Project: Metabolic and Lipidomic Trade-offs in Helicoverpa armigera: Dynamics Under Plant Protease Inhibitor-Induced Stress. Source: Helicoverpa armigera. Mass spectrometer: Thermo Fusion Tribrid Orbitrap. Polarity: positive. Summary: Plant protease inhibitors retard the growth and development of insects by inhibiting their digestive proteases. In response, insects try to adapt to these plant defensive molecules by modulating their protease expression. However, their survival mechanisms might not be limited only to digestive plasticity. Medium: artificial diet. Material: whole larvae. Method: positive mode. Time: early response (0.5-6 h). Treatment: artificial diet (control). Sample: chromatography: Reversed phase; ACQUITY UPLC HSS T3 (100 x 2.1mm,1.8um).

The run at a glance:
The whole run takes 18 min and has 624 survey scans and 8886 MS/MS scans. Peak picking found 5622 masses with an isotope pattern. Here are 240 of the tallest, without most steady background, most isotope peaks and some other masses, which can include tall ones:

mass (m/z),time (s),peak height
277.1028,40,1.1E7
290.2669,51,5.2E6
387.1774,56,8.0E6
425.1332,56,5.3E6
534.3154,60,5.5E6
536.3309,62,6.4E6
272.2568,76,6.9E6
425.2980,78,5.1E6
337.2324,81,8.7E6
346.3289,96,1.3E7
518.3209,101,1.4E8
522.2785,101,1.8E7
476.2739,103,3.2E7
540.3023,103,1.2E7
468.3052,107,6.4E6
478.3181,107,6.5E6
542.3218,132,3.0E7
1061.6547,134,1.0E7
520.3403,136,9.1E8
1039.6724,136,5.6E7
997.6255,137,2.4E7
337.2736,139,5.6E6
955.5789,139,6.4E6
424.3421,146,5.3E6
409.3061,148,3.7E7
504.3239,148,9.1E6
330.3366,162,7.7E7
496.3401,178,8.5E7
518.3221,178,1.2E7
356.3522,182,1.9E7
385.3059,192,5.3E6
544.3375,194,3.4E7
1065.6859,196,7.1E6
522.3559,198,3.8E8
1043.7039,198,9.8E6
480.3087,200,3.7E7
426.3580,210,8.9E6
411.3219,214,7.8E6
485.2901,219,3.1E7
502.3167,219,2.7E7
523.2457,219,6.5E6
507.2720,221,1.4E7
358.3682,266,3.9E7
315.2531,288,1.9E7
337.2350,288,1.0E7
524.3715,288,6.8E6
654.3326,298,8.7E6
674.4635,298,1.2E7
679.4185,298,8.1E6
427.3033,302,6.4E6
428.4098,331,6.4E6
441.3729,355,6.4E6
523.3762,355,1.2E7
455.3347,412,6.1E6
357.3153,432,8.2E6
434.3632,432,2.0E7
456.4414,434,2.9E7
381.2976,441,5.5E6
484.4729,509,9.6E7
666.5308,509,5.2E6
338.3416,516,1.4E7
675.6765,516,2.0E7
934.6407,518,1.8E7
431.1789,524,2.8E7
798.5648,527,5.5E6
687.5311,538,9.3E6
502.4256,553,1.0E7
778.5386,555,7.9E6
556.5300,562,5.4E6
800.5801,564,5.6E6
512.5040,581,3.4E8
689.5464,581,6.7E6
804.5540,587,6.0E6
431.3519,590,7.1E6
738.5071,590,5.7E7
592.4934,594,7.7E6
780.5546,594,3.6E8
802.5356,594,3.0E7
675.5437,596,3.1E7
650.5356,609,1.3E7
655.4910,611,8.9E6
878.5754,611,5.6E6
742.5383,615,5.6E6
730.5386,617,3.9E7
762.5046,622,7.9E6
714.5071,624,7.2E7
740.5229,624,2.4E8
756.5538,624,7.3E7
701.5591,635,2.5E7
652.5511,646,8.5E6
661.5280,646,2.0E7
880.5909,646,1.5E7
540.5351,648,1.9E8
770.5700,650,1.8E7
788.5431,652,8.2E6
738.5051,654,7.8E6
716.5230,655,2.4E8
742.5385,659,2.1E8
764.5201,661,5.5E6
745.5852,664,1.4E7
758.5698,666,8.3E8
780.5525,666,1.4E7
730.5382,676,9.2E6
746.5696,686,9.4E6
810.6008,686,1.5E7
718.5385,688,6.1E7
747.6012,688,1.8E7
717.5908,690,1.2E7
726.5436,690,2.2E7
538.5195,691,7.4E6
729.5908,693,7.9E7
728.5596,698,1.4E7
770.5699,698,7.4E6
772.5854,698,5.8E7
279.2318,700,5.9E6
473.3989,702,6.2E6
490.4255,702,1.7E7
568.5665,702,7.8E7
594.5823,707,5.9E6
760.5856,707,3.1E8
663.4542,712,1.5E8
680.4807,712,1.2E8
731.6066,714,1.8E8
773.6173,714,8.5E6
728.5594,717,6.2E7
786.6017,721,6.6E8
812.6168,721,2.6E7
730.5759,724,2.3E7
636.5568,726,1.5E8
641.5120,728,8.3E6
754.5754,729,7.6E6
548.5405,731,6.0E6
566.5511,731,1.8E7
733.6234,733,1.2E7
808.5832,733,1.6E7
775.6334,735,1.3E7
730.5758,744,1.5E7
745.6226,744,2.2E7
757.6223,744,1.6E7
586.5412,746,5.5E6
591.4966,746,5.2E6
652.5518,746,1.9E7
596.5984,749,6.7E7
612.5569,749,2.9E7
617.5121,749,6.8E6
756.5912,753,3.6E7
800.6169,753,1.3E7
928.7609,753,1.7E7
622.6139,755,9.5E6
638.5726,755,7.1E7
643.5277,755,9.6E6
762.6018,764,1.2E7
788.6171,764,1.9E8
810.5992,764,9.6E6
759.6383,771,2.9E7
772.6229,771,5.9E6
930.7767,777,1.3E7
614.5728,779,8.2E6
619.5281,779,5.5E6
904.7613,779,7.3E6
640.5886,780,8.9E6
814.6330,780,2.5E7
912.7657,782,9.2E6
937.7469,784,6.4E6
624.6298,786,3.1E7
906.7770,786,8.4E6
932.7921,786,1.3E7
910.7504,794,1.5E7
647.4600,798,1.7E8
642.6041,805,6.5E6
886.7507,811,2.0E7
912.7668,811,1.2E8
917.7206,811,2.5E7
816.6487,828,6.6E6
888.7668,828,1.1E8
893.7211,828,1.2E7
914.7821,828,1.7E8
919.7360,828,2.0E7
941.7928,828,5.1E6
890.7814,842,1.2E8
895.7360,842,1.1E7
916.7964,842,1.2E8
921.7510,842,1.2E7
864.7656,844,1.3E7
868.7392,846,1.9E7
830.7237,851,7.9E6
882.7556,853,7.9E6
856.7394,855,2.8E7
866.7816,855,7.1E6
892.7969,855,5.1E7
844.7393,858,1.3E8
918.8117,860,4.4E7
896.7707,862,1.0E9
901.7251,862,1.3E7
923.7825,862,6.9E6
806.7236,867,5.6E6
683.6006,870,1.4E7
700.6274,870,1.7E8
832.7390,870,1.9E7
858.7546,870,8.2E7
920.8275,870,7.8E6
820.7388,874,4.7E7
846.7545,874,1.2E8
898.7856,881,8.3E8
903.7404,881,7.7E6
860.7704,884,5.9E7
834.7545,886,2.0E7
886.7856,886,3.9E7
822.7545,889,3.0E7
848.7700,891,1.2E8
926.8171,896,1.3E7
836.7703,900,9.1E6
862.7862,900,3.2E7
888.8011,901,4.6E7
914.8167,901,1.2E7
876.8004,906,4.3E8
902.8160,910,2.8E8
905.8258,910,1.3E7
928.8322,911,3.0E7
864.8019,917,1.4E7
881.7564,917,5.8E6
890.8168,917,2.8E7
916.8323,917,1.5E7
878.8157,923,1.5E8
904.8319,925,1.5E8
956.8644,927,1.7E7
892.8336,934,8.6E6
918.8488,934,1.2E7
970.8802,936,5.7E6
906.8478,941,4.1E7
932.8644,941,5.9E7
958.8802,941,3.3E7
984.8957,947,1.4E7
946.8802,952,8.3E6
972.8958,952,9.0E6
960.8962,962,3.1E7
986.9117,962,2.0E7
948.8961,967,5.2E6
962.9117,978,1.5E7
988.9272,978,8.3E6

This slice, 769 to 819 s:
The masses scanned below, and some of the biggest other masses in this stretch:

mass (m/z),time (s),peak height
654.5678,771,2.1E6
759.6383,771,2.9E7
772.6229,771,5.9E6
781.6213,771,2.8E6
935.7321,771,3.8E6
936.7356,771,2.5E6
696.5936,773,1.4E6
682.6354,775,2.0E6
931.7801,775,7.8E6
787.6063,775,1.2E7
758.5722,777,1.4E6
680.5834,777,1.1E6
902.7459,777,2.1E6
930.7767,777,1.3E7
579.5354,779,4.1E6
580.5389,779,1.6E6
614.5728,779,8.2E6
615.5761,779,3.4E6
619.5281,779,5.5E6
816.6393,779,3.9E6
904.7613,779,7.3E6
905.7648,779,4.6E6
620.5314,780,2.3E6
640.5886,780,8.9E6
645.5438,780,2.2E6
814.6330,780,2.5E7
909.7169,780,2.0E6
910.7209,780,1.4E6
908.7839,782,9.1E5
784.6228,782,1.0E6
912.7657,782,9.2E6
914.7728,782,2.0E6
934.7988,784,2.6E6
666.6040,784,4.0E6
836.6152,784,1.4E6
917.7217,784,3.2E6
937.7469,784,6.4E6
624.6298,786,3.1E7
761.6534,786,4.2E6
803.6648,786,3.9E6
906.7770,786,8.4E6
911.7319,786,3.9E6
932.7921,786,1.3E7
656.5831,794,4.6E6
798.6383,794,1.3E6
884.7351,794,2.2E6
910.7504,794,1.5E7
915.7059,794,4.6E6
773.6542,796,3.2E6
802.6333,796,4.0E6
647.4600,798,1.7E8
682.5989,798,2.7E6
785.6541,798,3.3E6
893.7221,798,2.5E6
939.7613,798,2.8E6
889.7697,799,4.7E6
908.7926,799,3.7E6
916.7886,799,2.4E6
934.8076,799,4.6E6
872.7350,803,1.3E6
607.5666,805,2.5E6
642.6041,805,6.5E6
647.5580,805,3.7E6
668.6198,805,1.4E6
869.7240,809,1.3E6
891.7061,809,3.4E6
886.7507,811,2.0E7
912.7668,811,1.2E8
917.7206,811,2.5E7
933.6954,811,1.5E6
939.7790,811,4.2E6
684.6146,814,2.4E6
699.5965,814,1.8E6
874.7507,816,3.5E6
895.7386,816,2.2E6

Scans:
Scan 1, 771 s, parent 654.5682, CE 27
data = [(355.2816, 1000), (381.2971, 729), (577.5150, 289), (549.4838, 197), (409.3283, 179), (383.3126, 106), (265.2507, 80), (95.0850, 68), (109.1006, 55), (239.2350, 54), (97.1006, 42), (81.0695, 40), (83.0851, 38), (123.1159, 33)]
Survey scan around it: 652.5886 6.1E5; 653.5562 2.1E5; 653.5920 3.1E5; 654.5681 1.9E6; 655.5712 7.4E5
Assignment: Best ion formula, uncertain: C39H76NO6+.
Assigned peaks: 577.5150 C37H69O4+ (loss of C2H7NO2) | 549.4838 C35H65O4+ (loss of C4H11NO2) | 409.3283 C25H45O4+ | 383.3126 C23H43O4+ | 381.2971 C23H41O4+ | 355.2816 C21H39O4+ | 265.2507 C18H33O+ | 239.2350 C16H31O+ | 109.1006 C8H13+ | 97.1006 C7H13+ | 95.0850 C7H11+

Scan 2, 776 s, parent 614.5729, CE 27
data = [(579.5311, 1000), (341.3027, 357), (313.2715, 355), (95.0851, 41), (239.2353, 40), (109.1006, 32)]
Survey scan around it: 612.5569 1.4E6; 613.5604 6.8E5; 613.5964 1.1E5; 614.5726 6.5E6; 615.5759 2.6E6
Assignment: [M+NH4]+ of DG 16:0_18:0, C37H72O5 (rule-based lipid annotation).
Assigned peaks: 579.5311 C37H71O4+ (loss of H2O + NH3) | 341.3027 C21H41O3+ | 313.2715 C19H37O3+ | 95.0851 C7H11+

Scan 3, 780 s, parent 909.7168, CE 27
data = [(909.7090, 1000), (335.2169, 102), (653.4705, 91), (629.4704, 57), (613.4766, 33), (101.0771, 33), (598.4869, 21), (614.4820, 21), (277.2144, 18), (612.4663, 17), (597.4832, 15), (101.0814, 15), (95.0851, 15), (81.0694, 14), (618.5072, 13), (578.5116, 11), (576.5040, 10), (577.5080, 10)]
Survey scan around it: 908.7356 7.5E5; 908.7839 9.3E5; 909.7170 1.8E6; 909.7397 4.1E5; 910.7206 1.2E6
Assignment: Best ion formula, uncertain: C55H98NaO8+.
Assigned peaks: 909.7090 C55H98NaO8+ precursor | 653.4705 C39H66NaO6+ | 629.4704 C37H66NaO6+ | 614.4820 C37H67NaO5+• | 612.4663 C37H65NaO5+• | 335.2169 C18H32NaO4+ | 277.2144 C18H29O2+ | 95.0851 C7H11+ | 81.0694 C6H9+

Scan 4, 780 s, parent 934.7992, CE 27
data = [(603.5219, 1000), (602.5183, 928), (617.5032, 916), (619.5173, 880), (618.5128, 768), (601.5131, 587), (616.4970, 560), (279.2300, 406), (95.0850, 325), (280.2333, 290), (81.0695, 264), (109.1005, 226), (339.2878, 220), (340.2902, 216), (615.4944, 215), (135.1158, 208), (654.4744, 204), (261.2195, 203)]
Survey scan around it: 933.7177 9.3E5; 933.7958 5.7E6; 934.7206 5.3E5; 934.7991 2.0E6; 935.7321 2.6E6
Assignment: Ion formula C57H106NO8+; adduct and structure open. The selected precursor is its M+2 isotope peak.

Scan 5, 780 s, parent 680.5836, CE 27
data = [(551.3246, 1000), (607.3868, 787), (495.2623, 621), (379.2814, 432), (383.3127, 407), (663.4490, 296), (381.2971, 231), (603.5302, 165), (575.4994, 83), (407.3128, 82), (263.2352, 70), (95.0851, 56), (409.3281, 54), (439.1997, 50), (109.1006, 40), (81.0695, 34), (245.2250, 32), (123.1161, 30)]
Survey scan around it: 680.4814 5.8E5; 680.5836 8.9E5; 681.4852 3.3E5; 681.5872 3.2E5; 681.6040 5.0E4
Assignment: Ion formula C41H78NO6+; adduct and structure open. Much of the strong signal is not assigned to this ion.

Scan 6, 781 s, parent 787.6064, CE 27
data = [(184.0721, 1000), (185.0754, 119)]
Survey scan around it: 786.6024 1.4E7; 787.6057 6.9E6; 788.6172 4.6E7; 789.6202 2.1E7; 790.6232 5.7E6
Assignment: Best ion formula, uncertain: C44H85NO8P+. The selected precursor is its M+1 isotope peak.

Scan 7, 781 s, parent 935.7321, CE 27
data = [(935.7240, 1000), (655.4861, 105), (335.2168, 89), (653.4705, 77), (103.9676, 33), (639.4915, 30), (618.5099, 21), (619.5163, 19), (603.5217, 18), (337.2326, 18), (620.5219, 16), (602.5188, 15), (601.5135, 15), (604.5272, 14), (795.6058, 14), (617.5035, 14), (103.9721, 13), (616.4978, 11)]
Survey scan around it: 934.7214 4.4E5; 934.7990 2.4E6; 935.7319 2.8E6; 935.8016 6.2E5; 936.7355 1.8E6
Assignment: Best ion formula, uncertain: C57H100NaO8+.
Assigned peaks: 935.7240 C57H100NaO8+ precursor | 655.4861 C39H68NaO6+ | 653.4705 C39H66NaO6+ | 639.4915 C39H68NaO5+ | 337.2326 C18H34NaO4+ | 335.2168 C18H32NaO4+

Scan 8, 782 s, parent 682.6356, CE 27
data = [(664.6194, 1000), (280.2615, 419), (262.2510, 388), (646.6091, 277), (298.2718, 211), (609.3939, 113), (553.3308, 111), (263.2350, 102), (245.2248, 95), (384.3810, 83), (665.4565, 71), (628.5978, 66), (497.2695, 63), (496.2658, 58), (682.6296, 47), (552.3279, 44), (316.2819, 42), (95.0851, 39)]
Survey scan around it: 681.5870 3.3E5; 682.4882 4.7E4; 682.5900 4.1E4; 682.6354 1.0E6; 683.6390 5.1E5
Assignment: C42H84NO5+; most likely C42H83NO5 as [M+H]+. No structure assigned.
Assigned peaks: 682.6296 C42H84NO5+ precursor | 664.6194 C42H82NO4+ (loss of H2O) | 646.6091 C42H80NO3+ (loss of 2 H2O) | 628.5978 C42H78NO2+ (loss of 3 H2O) | 384.3810 C24H50NO2+ | 316.2819 C18H38NO3+ | 298.2718 C18H36NO2+ | 280.2615 C18H34NO+ | 263.2350 C18H31O+ | 262.2510 C18H32N+ | 245.2248 C18H29+

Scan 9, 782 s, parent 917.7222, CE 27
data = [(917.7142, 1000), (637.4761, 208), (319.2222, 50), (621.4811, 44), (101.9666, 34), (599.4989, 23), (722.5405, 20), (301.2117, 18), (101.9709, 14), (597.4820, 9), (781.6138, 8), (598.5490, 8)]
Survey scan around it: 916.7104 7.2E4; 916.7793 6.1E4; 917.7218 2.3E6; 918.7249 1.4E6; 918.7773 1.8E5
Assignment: Best ion formula, uncertain: C57H98NaO7+.
Assigned peaks: 917.7142 C57H98NaO7+ precursor | 637.4761 C39H66NaO5+ | 621.4811 C39H66NaO4+ | 319.2222 C18H32NaO3+ | 301.2117 C18H30NaO2+

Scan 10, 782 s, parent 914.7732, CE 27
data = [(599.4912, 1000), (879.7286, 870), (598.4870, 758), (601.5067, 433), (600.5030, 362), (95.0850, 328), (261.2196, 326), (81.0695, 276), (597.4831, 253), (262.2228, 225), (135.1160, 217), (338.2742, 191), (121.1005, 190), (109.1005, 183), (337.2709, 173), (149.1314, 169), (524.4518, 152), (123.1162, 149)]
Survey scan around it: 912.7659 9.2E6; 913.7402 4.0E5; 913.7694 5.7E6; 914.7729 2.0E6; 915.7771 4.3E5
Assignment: Ion formula C57H102NO7+; adduct and structure open. The selected precursor is its M+2 isotope peak.

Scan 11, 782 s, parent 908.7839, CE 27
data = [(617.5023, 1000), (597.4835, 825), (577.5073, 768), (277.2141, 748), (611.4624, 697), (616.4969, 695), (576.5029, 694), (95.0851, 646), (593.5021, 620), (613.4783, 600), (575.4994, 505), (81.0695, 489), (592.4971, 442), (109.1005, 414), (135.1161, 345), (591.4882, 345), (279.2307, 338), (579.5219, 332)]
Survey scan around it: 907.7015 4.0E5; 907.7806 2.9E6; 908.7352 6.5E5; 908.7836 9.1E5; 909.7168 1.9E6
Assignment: Best ion formula, uncertain: C55H104NO8+. The selected precursor is its M+2 isotope peak.

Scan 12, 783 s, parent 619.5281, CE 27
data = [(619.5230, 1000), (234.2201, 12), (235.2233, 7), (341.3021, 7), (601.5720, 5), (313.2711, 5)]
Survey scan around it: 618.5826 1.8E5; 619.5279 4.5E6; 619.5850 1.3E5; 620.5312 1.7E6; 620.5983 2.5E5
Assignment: Appears at about the same time as scan 2, and the two masses fit one molecule, C37H72O5, as [M+NH4]+ there and [M+Na]+ here. That would make the ion C37H72NaO5+.

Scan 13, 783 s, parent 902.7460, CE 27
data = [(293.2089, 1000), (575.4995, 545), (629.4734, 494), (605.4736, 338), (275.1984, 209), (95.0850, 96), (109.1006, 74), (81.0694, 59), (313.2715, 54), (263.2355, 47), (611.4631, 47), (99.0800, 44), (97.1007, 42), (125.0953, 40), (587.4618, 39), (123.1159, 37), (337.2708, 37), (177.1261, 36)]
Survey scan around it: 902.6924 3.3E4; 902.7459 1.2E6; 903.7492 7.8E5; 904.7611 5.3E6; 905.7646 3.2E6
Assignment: Best ion formula, uncertain: C55H100NO8+.
Assigned peaks: 629.4734 C39H65O6+ | 605.4736 C37H65O6+ | 575.4995 C37H67O4+ | 313.2715 C19H37O3+ | 293.2089 C18H29O3+ | 275.1984 C18H27O2+ | 263.2355 C18H31O+ | 109.1006 C8H13+ | 99.0800 C6H11O+ | 97.1007 C7H13+ | 95.0850 C7H11+ | 81.0694 C6H9+

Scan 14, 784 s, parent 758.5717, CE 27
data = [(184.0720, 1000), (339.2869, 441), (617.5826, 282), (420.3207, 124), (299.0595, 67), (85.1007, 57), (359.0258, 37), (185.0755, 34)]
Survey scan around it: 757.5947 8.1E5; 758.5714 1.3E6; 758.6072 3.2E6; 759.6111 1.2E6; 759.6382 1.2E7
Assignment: Likely the lipid PC 34:2 (C42H80NO8P, [M+H]+). The spectrum may be mixed.
Assigned peaks: 617.5826 C41H77O3+ (loss of CH4NO5P) | 420.3207 C22H47NO4P+ | 339.2869 C21H39O3+ | 184.0720 C5H15NO4P+ | 85.1007 C6H13+

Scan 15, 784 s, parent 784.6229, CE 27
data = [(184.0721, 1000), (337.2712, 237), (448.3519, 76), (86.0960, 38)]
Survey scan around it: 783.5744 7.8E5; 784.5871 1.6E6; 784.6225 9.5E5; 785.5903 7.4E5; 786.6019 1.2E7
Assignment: C45H87NO7P+; most likely C45H86NO7P as [M+H]+. No structure assigned. Likely class: Glycerophospholipids. The spectrum may be mixed.
Assigned peaks: 448.3519 C24H51NO4P+ | 337.2712 C21H37O3+ | 184.0721 C5H15NO4P+

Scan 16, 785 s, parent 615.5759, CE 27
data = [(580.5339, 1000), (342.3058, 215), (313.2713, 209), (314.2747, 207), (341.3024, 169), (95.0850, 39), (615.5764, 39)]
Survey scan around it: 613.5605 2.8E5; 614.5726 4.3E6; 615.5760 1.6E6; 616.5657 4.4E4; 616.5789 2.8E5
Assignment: Ion formula C37H76NO5+; adduct and structure open. The selected precursor is its M+1 isotope peak.

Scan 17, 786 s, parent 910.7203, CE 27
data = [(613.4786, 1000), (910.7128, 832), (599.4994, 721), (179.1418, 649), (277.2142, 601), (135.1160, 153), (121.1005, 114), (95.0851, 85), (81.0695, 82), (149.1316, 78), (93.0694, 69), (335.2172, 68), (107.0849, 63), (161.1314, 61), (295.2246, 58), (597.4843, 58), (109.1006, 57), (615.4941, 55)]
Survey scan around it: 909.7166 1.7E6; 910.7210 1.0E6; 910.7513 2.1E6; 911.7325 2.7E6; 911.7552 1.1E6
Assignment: Best ion formula, uncertain: C55H98NaO8+. The spectrum may be mixed.

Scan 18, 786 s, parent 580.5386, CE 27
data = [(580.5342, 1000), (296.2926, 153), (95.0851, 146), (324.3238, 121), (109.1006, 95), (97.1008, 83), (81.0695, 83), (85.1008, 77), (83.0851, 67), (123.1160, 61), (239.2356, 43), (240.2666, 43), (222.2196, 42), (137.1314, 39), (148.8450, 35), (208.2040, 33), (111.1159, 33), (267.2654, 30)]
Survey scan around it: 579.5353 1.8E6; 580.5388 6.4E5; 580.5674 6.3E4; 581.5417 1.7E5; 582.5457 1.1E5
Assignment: Ion formula C37H71O4+; adduct and structure open. The selected precursor is its M+1 isotope peak.

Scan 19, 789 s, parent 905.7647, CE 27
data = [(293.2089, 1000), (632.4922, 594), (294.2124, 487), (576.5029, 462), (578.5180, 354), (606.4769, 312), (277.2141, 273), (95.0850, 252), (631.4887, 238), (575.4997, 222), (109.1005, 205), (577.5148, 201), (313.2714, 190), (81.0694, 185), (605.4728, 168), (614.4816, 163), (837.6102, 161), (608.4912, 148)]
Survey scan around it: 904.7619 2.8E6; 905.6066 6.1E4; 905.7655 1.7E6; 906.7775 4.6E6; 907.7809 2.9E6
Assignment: Best ion formula, uncertain: C55H102NO8+.

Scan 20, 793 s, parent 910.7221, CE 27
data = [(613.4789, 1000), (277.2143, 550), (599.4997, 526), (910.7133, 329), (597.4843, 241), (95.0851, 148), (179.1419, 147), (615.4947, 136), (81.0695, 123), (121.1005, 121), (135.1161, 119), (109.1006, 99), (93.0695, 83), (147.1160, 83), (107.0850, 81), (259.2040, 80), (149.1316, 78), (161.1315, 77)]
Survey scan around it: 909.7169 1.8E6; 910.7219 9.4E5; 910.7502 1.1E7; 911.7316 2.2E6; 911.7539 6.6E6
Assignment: Best ion formula, uncertain: C55H98NaO8+. The spectrum may be mixed.

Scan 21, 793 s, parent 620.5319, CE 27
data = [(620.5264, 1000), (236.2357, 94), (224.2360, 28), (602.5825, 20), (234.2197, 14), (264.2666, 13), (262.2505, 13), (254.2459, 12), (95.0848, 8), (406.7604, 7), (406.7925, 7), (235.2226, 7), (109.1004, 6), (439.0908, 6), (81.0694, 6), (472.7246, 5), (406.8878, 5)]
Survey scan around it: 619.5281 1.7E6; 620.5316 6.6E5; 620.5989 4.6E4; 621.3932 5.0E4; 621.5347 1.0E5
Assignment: Small ions: 109.1004 C8H13+, 95.0848 C7H11+, 81.0694 C6H9+. No confident formula. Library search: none.

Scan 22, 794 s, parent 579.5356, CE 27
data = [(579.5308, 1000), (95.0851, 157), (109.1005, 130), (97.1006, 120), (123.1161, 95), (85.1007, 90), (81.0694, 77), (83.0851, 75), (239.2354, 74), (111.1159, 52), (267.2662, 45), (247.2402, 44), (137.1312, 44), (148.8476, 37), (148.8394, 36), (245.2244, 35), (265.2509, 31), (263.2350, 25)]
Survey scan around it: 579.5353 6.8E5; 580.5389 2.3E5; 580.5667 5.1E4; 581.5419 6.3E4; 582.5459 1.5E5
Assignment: This mass peaks at the same time as that of scan 2, and together they fit one molecule, C37H72O5, as [M+NH4]+ there and [M+H-H2O]+ here. So this ion is probably C37H71O4+.
Assigned peaks: 579.5308 C37H71O4+ precursor | 267.2662 C18H35O+ | 265.2509 C18H33O+ | 263.2350 C18H31O+ | 247.2402 C18H31+ | 245.2244 C18H29+ | 239.2354 C16H31O+ | 137.1312 C10H17+ | 123.1161 C9H15+ | 111.1159 C8H15+ | 109.1005 C8H13+ | 97.1006 C7H13+ | 95.0851 C7H11+ | 85.1007 C6H13+ | 83.0851 C6H11+ | 81.0694 C6H9+

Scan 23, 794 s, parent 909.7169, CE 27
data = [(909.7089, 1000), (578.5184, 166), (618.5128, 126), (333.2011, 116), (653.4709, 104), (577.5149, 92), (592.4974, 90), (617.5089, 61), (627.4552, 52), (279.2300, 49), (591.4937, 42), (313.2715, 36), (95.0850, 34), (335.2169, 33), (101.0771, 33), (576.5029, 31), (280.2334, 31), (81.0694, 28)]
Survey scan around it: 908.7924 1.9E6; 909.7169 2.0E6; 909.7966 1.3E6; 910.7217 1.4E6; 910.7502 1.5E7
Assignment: Best ion formula, uncertain: C55H98NaO8+.
Assigned peaks: 909.7089 C55H98NaO8+ precursor | 653.4709 C39H66NaO6+ | 627.4552 C37H64NaO6+ | 335.2169 C18H32NaO4+ | 333.2011 C18H30NaO4+ | 313.2715 C19H37O3+ | 279.2300 C18H31O2+ | 95.0850 C7H11+ | 81.0694 C6H9+

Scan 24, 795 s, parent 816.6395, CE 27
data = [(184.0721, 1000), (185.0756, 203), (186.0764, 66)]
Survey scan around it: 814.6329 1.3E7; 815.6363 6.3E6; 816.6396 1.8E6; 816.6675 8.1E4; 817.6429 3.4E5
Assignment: Lipid PC 38:2 (C46H88NO8P, [M+H]+); chains and positions are not fixed. The selected precursor is its M+2 isotope peak.

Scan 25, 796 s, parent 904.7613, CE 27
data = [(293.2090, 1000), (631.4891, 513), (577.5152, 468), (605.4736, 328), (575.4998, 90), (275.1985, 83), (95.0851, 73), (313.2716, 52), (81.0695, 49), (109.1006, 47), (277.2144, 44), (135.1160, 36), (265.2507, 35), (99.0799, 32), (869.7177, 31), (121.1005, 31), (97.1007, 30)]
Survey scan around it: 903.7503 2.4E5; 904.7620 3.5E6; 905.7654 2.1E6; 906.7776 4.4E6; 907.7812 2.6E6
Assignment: Best ion formula, uncertain: C55H102NO8+.
Assigned peaks: 631.4891 C39H67O6+ | 605.4736 C37H65O6+ | 577.5152 C37H69O4+ | 575.4998 C37H67O4+ | 313.2716 C19H37O3+ | 293.2090 C18H29O3+ | 277.2144 C18H29O2+ | 275.1985 C18H27O2+ | 109.1006 C8H13+ | 95.0851 C7H11+ | 81.0695 C6H9+

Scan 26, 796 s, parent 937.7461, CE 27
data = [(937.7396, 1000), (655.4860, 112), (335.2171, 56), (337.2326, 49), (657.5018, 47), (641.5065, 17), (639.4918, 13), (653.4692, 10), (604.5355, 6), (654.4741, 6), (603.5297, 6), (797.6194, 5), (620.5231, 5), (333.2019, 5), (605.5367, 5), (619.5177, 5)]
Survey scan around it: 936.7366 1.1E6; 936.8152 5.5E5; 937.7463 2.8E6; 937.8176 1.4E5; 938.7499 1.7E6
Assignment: Best ion formula, uncertain: C57H102NaO8+.
Assigned peaks: 937.7396 C57H102NaO8+ precursor | 797.6194 C48H86NaO7+ (loss of C9H16O) | 657.5018 C39H70NaO6+ | 655.4860 C39H68NaO6+ | 653.4692 C39H66NaO6+ | 641.5065 C39H70NaO5+ | 639.4918 C39H68NaO5+ | 337.2326 C18H34NaO4+ | 335.2171 C18H32NaO4+ | 333.2019 C18H30NaO4+

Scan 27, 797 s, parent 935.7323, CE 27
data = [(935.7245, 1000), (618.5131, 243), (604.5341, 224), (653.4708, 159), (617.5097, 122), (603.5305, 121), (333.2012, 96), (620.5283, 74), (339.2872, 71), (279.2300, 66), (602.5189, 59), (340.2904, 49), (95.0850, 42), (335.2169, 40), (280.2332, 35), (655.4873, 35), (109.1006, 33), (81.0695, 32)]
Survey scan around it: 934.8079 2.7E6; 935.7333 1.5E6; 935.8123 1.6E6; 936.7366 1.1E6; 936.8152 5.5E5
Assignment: Best ion formula, uncertain: C57H100NaO8+. Likely class: Glycerolipids. This ion alone may not settle the call. The spectrum may be mixed.
Assigned peaks: 935.7245 C57H100NaO8+ precursor | 653.4708 C39H66NaO6+ | 339.2872 C21H39O3+ | 335.2169 C18H32NaO4+ | 333.2012 C18H30NaO4+ | 279.2300 C18H31O2+ | 109.1006 C8H13+ | 95.0850 C7H11+ | 81.0695 C6H9+

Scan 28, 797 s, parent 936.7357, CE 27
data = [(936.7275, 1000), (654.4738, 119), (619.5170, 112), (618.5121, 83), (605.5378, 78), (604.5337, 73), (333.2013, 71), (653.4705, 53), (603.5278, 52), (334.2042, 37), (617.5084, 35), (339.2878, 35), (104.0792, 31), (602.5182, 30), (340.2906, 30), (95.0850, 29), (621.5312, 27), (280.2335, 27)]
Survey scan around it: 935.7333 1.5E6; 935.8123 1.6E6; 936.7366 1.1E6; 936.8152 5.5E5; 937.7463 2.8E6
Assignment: Best ion formula, uncertain: C57H100NaO8+. The selected precursor is its M+1 isotope peak.

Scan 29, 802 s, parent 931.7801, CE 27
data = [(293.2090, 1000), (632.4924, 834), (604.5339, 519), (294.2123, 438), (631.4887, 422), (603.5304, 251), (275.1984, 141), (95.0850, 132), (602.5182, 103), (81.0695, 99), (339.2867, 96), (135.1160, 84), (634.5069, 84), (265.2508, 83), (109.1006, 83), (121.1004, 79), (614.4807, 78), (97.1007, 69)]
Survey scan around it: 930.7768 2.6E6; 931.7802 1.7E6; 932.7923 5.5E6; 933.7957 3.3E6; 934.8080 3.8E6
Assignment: Best ion formula, uncertain: C57H104NO8+.

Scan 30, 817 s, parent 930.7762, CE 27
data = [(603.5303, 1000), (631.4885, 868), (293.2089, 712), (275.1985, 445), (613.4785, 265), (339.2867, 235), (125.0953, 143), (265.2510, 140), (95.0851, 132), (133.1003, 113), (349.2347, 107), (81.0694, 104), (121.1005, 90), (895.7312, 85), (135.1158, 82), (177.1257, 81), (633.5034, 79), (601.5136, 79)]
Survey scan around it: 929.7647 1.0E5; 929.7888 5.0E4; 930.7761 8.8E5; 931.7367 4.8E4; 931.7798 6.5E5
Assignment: [M+NH4]+ of C57H100O8. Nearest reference: TG 54:5;O2; the fit is partial.
Assigned peaks: 895.7312 C57H99O7+ (loss of H2O + NH3) | 631.4885 C39H67O6+ | 603.5303 C39H71O4+ | 601.5136 C39H69O4+ | 339.2867 C21H39O3+ | 293.2089 C18H29O3+ | 265.2510 C18H33O+

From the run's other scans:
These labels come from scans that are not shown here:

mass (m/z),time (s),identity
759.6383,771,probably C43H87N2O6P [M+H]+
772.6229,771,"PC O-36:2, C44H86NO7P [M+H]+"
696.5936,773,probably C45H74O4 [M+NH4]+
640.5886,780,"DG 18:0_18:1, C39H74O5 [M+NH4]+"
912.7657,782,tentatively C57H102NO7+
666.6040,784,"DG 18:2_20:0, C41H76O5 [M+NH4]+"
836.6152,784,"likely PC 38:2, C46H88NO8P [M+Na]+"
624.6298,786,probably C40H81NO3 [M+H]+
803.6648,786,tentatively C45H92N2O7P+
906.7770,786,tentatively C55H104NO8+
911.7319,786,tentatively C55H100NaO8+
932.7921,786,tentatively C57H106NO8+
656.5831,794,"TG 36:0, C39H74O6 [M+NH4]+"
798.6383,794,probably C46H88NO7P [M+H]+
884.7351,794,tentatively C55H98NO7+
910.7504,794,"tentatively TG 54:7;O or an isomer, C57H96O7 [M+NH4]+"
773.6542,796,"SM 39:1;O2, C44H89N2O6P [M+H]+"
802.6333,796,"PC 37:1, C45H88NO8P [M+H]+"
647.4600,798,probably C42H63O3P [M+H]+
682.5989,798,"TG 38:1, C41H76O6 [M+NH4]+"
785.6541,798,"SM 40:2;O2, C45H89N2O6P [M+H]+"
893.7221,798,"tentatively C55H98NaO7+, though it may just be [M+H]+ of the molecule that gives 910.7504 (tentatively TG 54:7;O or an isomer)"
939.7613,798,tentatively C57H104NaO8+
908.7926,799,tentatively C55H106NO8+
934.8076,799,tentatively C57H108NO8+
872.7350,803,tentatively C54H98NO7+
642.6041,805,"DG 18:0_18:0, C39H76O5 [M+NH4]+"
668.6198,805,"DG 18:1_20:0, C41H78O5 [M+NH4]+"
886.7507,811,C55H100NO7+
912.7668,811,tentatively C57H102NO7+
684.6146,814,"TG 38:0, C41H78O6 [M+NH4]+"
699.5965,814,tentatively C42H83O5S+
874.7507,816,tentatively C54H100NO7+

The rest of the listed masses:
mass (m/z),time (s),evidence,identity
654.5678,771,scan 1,tentatively C39H76NO6+
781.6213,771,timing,probably [M+Na]+ of the molecule that gives 759.6383 (C43H87N2O6P)
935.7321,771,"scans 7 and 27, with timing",probably [M+Na]+ of the molecule that gives 930.7767 (tentatively TG 54:5;O2 or an isomer)
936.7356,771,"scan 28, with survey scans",probably an isotope peak of 935.7321
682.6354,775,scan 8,probably C42H83NO5 [M+H]+
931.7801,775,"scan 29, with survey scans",probably an isotope peak of 930.7767
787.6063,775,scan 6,perhaps an isotope peak of C44H85NO8P+
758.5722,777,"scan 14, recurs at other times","likely PC 34:2, C42H80NO8P [M+H]+ (the spectrum may be mixed) (perhaps background, or a peak's tail)"
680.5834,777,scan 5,probably C41H78NO6+ (the spectrum may be mixed)
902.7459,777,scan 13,tentatively C55H100NO8+
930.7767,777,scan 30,"tentatively TG 54:5;O2 or an isomer, C57H100O8 [M+NH4]+"
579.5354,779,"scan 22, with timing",probably [M+H-H2O]+ of the molecule that gives 614.5728 (DG 16:0_18:0)
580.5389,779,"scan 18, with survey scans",probably an isotope peak of 579.5354
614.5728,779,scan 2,"DG 16:0_18:0, C37H72O5 [M+NH4]+"
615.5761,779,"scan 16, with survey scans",probably an isotope peak of 614.5728
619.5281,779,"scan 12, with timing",probably [M+Na]+ of the molecule that gives 614.5728 (DG 16:0_18:0)
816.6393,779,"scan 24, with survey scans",probably an isotope peak of 814.6330
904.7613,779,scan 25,tentatively C55H102NO8+
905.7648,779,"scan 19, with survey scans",probably an isotope peak of 904.7613
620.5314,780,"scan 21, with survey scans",probably an isotope peak of 619.5281
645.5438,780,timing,probably [M+Na]+ of the molecule that gives 640.5886 (DG 18:0_18:1)
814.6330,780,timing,probably [M+H]+ of the molecule that gives 836.6152 (likely PC 38:2)
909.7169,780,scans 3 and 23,tentatively C55H98NaO8+
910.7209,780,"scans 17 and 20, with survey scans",probably an isotope peak of 909.7169
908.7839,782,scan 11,perhaps an isotope peak of C55H104NO8+
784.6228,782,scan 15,probably C45H86NO7P [M+H]+ (the spectrum may be mixed)
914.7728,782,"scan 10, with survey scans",probably an isotope peak of 912.7657
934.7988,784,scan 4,perhaps an isotope peak of C57H106NO8+
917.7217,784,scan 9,tentatively C57H98NaO7+
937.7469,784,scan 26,tentatively C57H102NaO8+
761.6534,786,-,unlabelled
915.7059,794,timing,probably [M+Na]+ of the molecule that gives 910.7504 (tentatively TG 54:7;O or an isomer)
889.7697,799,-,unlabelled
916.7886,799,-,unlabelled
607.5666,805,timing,probably [M+H-H2O]+ of the molecule that gives 642.6041 (DG 18:0_18:0)
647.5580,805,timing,probably [M+Na]+ of the molecule that gives 642.6041 (DG 18:0_18:0)
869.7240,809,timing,probably [M+H]+ of the molecule that gives 886.7507 (C55H96O7)
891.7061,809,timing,probably [M+Na]+ of the molecule that gives 886.7507 (C55H96O7)
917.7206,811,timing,probably [M+Na]+ of the molecule that gives 912.7668 (tentatively C57H98O7)
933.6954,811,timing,probably [M+K]+ of the molecule that gives 912.7668 (tentatively C57H98O7)
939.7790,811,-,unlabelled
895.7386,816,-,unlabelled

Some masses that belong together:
- At 771 s, 2 masses probably come from one molecule, C43H87N2O6P: 759.6383 [M+H]+ and 781.6213 [M+Na]+.
- At 777 s, 2 masses probably come from one molecule, tentatively TG 54:5;O2 or an isomer (C57H100O8): 930.7767 [M+NH4]+ and 935.7321 [M+Na]+.
- At 779 s, 3 masses probably come from one molecule, DG 16:0_18:0 (C37H72O5): 614.5728 [M+NH4]+, 619.5281 [M+Na]+ and 579.5354 [M+H-H2O]+.
- At 780 s, 2 masses probably come from one molecule, DG 18:0_18:1 (C39H74O5): 640.5886 [M+NH4]+ and 645.5438 [M+Na]+.
- At 784 s, 2 masses probably come from one molecule, likely PC 38:2 (C46H88NO8P): 836.6152 [M+Na]+ and 814.6330 [M+H]+.
- At 794 s, 2 masses probably come from one molecule, tentatively TG 54:7;O or an isomer (C57H96O7): 910.7504 [M+NH4]+ and 915.7059 [M+Na]+.
- At 805 s, 3 masses probably come from one molecule, DG 18:0_18:0 (C39H76O5): 642.6041 [M+NH4]+, 647.5580 [M+Na]+ and 607.5666 [M+H-H2O]+.
- At 811 s, 3 masses probably come from one molecule, C57H98O7: 912.7668 [M+NH4]+, 917.7206 [M+Na]+ and 933.6954 [M+K]+.
- At 811 s, 3 masses probably come from one molecule, C55H96O7: 886.7507 [M+NH4]+, 869.7240 [M+H]+ and 891.7061 [M+Na]+.